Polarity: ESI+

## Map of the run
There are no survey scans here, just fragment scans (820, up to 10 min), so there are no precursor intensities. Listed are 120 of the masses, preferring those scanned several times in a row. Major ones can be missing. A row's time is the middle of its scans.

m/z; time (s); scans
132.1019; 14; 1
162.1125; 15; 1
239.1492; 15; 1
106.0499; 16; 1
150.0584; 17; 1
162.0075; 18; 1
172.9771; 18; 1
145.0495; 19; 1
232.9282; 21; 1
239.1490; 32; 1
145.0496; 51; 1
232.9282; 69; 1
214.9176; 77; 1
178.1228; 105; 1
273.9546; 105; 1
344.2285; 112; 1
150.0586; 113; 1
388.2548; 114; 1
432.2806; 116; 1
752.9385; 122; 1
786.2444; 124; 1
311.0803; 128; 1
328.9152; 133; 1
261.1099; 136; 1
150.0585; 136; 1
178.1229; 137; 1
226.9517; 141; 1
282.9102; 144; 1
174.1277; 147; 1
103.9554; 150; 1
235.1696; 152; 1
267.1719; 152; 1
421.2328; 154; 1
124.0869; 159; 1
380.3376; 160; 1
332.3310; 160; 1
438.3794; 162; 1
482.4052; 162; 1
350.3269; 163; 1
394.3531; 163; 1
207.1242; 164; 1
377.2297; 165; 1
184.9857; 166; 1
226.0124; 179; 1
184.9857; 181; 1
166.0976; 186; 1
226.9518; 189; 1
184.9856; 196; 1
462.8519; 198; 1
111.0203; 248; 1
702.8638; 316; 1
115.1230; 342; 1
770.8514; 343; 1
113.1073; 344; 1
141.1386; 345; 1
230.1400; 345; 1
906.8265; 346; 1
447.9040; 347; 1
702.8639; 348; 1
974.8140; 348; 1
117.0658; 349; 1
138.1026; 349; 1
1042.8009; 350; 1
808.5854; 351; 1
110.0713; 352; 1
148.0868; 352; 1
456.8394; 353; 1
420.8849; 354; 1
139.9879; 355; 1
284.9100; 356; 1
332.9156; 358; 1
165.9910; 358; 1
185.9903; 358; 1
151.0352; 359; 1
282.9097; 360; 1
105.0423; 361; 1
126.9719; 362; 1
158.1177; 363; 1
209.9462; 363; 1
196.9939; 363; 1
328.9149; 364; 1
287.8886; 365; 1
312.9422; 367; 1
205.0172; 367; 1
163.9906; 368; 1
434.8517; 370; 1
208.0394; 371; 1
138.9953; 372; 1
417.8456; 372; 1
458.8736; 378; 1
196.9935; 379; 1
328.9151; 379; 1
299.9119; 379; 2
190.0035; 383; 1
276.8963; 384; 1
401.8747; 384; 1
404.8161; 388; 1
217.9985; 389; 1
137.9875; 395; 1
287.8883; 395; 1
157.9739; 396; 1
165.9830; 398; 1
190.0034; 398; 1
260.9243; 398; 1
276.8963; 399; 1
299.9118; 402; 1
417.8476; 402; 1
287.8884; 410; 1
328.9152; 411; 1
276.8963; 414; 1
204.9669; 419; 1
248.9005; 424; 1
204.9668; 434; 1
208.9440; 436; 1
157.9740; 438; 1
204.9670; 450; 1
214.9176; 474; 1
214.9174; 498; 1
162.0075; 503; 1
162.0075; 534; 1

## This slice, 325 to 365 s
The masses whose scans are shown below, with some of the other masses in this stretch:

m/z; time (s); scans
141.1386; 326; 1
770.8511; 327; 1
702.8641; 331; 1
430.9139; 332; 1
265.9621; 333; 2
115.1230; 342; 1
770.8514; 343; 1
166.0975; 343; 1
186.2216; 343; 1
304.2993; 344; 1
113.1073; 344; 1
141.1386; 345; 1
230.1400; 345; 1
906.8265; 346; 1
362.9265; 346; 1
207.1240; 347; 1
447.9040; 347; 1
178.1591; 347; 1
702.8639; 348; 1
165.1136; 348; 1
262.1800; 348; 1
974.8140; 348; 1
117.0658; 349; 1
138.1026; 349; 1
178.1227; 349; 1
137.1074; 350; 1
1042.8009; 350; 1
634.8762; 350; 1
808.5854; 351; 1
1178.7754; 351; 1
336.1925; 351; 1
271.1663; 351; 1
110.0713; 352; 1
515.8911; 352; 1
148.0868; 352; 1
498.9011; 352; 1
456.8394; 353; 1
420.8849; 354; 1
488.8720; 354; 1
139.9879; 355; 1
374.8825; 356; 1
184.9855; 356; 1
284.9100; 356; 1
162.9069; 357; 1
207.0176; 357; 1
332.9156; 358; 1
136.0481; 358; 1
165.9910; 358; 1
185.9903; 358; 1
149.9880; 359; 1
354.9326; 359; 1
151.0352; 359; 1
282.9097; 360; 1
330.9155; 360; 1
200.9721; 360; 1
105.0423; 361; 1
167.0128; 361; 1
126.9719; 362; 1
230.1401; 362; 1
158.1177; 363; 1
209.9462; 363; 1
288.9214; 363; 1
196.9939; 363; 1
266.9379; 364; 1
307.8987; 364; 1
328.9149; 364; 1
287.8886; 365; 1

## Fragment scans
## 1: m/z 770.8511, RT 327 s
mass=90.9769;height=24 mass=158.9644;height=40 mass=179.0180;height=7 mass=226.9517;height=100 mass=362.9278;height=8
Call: Reads as salt cluster ion. A better scan would help confirm this.

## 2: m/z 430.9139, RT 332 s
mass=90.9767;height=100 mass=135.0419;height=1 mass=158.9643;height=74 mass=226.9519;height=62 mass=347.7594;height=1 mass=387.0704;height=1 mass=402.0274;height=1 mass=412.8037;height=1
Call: Reads as salt cluster ion.

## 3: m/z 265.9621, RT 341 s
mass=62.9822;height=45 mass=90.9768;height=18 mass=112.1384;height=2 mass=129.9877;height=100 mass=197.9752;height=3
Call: Reads as inorganic or metal-containing ion.

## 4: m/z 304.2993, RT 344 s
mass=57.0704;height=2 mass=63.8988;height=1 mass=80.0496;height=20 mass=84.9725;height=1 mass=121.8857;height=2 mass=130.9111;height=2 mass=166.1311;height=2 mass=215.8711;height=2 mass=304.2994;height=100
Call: The ion is C21H38N+. Likely class: Pyridines and derivatives. A better scan would help confirm this.
Annotated peaks:
- m/z 304.2994 C21H38N+ (precursor)
- m/z 80.0496 C5H6N+
- m/z 57.0704 C4H9+

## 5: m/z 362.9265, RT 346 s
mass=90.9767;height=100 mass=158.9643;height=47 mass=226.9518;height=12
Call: Reads as salt cluster ion.

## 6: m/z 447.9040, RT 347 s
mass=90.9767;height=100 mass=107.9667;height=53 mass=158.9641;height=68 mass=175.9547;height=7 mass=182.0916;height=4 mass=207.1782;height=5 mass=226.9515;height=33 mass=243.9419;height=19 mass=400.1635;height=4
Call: Reads as inorganic or metal-containing ion.

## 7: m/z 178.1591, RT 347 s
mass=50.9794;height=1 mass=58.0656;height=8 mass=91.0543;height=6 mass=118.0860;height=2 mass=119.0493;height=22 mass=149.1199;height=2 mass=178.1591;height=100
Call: Best ion formula, uncertain: C12H20N+.

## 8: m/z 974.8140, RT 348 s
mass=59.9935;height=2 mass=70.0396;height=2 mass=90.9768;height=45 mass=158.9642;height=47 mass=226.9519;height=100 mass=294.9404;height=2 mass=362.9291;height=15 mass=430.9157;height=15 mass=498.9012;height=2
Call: Reads as salt cluster ion.

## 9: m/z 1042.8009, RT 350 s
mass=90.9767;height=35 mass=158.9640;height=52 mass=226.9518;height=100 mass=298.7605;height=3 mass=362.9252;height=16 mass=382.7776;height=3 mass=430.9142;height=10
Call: Reads as salt cluster ion.

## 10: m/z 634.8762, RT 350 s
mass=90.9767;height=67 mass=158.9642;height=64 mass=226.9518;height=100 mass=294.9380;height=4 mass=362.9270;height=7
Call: Reads as salt cluster ion.

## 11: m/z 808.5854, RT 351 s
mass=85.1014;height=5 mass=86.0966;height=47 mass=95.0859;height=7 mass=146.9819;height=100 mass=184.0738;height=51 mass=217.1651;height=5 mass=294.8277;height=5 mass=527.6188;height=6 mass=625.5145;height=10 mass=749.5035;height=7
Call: Best ion formula, uncertain: C44H84NNaO8P+. Likely class: Glycerophospholipids.
Annotated peaks:
- m/z 146.9819 C2H5NaO4P+
- m/z 95.0859 C7H11+
- m/z 86.0966 C5H12N+
- m/z 85.1014 C6H13+

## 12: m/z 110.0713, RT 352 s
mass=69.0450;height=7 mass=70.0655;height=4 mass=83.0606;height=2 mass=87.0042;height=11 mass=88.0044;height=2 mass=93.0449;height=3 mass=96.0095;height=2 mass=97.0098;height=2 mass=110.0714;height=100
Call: The ion is C5H8N3+.

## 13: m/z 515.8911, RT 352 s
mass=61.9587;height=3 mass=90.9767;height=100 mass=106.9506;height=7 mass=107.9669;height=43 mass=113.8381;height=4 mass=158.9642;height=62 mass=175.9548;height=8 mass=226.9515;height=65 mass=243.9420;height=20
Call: Reads as inorganic or metal-containing ion.

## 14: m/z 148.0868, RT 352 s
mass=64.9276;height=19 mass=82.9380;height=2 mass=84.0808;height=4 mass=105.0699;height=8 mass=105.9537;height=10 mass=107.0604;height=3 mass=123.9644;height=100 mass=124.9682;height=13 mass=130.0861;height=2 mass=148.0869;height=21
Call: Best ion formula, uncertain: C8H10N3+. A better scan would help confirm this. Much of the strong signal is not assigned to this ion.

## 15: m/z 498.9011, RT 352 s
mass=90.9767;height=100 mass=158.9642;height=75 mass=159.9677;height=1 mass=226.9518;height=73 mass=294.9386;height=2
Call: Reads as salt cluster ion.

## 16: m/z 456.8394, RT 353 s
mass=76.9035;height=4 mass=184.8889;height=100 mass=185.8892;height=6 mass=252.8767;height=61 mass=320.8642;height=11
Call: Reads as inorganic or metal-containing ion.

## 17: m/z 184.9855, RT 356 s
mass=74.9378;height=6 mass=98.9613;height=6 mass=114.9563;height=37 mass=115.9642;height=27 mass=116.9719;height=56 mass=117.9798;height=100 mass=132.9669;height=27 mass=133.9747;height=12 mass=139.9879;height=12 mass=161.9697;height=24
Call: Reads as inorganic or metal-containing ion.

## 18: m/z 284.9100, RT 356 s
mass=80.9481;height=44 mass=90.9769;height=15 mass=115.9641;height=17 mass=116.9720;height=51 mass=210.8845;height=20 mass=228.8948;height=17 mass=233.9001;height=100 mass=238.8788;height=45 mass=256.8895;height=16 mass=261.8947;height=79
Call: Reads as inorganic or metal-containing ion.

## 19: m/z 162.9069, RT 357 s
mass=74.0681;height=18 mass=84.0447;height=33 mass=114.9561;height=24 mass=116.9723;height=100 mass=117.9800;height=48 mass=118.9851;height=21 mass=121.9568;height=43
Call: Reads as inorganic or metal-containing ion.

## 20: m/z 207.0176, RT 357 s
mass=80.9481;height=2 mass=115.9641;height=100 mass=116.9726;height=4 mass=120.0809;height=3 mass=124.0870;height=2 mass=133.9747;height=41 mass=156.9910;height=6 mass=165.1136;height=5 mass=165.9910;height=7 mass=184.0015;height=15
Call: Reads as inorganic or metal-containing ion. A better scan would help confirm this.

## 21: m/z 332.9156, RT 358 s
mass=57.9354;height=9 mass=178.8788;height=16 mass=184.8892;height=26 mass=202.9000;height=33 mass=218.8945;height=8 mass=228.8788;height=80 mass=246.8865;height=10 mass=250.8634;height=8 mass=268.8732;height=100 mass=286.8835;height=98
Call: Reads as inorganic or metal-containing ion.

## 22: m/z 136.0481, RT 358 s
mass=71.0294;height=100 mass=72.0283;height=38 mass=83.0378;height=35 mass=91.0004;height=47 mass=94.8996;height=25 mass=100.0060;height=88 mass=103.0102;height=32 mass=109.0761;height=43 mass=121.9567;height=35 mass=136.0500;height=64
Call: Best ion formula, uncertain: C4H7N3NaO+. Another ion of the same compound would help confirm this.

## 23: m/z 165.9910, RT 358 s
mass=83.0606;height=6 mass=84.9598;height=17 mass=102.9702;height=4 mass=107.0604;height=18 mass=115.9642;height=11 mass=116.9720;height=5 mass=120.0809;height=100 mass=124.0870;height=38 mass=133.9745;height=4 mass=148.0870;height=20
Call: No confident match or formula.

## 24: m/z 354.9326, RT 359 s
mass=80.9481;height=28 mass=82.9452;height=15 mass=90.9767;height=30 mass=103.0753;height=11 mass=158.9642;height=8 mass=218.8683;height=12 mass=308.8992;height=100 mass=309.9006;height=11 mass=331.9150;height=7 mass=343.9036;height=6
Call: Reads as inorganic or metal-containing ion. A better scan would help confirm this.

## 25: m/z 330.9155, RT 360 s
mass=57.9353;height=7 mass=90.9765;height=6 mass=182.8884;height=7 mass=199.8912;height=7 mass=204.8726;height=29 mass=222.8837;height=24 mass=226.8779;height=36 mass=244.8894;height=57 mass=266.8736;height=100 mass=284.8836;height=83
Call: Reads as inorganic or metal-containing ion.

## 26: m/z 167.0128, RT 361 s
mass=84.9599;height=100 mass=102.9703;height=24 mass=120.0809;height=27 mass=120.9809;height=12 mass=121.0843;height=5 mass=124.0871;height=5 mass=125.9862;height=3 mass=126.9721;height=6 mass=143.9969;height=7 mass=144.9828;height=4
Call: Reads as calcium adduct ion (CaC5H7N2O2+).

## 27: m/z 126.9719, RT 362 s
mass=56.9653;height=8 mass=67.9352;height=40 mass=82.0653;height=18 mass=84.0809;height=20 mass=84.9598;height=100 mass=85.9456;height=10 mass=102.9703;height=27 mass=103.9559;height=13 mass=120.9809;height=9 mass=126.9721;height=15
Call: Reads as inorganic or metal-containing ion.

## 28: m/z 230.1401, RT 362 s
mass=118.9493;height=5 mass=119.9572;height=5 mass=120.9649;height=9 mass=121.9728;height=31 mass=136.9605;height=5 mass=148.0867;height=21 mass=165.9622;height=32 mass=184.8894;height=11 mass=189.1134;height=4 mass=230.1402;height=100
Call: Best ion formula, uncertain: C12H16N5+. The call may need more than this one scan.

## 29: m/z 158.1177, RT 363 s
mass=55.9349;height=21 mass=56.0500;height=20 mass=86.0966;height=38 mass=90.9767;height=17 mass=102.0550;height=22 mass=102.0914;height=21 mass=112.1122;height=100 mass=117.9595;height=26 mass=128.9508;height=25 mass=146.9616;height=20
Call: C8H16NO2+; most likely C8H15NO2 as [M+H]+. No structure assigned. Likely class: Carboxylic acids and derivatives.
Annotated peaks:
- m/z 112.1122 C7H14N+ loss of CH2O2
- m/z 102.0914 C5H12NO+ loss of C3H4O
- m/z 102.0550 C4H8NO2+ loss of C4H8
- m/z 86.0966 C5H12N+ loss of C3H4O2
- m/z 56.0500 C3H6N+ loss of C5H10O2
Structure candidates for C8H15NO2 [M+H]+, most likely first:
- 0.07 2-methyl-4-(2-methylpropyl)-1,3-oxazolidin-5-one, CC(C)CC1NC(C)OC1=O
- 0.05 2-(ethenylamino)-4-methylpentanoic acid, C=CNC(CC(C)C)C(=O)O
- 0.88 none of these

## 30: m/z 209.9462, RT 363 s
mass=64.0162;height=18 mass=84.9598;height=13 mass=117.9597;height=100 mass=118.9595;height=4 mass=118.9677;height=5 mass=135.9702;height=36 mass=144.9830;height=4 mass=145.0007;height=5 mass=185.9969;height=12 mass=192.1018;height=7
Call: Reads as inorganic or metal-containing ion.

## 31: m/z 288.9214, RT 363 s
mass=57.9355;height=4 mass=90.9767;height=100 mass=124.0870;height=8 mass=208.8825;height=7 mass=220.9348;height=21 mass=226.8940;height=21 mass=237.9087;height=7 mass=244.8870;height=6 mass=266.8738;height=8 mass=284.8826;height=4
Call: Reads as inorganic or metal-containing ion.

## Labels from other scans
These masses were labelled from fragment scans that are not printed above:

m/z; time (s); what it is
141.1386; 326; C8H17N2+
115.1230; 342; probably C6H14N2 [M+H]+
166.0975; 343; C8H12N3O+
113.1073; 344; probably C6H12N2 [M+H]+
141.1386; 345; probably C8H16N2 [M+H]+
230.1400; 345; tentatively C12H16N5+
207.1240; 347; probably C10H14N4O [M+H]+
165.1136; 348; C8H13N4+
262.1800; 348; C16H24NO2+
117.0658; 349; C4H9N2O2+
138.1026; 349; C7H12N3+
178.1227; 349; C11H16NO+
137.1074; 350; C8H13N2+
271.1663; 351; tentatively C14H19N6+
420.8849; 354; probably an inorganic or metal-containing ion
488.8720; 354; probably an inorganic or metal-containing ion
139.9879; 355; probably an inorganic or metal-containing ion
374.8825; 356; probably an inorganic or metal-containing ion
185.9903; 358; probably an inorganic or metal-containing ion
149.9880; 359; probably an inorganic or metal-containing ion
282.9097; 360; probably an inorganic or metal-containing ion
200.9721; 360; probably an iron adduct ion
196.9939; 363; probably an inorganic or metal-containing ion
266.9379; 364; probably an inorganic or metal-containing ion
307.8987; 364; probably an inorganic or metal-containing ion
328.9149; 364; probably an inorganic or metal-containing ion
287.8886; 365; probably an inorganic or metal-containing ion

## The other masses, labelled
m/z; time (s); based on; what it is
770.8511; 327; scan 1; probably a salt cluster ion
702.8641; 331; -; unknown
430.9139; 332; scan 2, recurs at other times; probably a salt cluster ion (perhaps background, or a peak's tail)
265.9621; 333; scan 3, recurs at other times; probably an inorganic or metal-containing ion (perhaps background, or a peak's tail)
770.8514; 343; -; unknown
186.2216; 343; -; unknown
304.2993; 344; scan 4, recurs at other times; probably C21H38N+ (perhaps background, or a peak's tail)
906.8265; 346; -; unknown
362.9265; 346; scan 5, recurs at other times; probably a salt cluster ion (perhaps background, or a peak's tail)
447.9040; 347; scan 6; probably an inorganic or metal-containing ion
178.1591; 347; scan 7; tentatively C12H20N+
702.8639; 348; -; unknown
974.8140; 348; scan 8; probably a salt cluster ion
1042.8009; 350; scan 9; probably a salt cluster ion
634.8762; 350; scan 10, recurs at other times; probably a salt cluster ion (perhaps background, or a peak's tail)
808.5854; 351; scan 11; tentatively C44H84NNaO8P+
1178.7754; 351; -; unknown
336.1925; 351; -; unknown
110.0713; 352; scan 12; probably C5H8N3+
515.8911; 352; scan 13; probably an inorganic or metal-containing ion
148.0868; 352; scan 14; tentatively C8H10N3+ (the spectrum may be mixed)
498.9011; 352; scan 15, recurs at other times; probably a salt cluster ion (perhaps background, or a peak's tail)
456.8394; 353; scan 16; probably an inorganic or metal-containing ion
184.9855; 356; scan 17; probably an inorganic or metal-containing ion
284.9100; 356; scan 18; probably an inorganic or metal-containing ion
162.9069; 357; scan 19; probably an inorganic or metal-containing ion
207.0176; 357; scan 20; probably an inorganic or metal-containing ion
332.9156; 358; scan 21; probably an inorganic or metal-containing ion
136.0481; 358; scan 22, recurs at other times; tentatively C4H7N3NaO+ (perhaps background, or a peak's tail)
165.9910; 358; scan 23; unknown
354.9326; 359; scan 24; probably an inorganic or metal-containing ion
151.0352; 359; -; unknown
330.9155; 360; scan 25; probably an inorganic or metal-containing ion
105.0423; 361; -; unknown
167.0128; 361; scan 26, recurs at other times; probably a calcium adduct ion (perhaps background, or a peak's tail)
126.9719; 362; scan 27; probably an inorganic or metal-containing ion
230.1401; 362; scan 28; tentatively C12H16N5+
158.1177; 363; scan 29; probably C8H15NO2 [M+H]+
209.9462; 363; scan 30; probably an inorganic or metal-containing ion
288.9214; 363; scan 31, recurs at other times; probably an inorganic or metal-containing ion (perhaps background, or a peak's tail)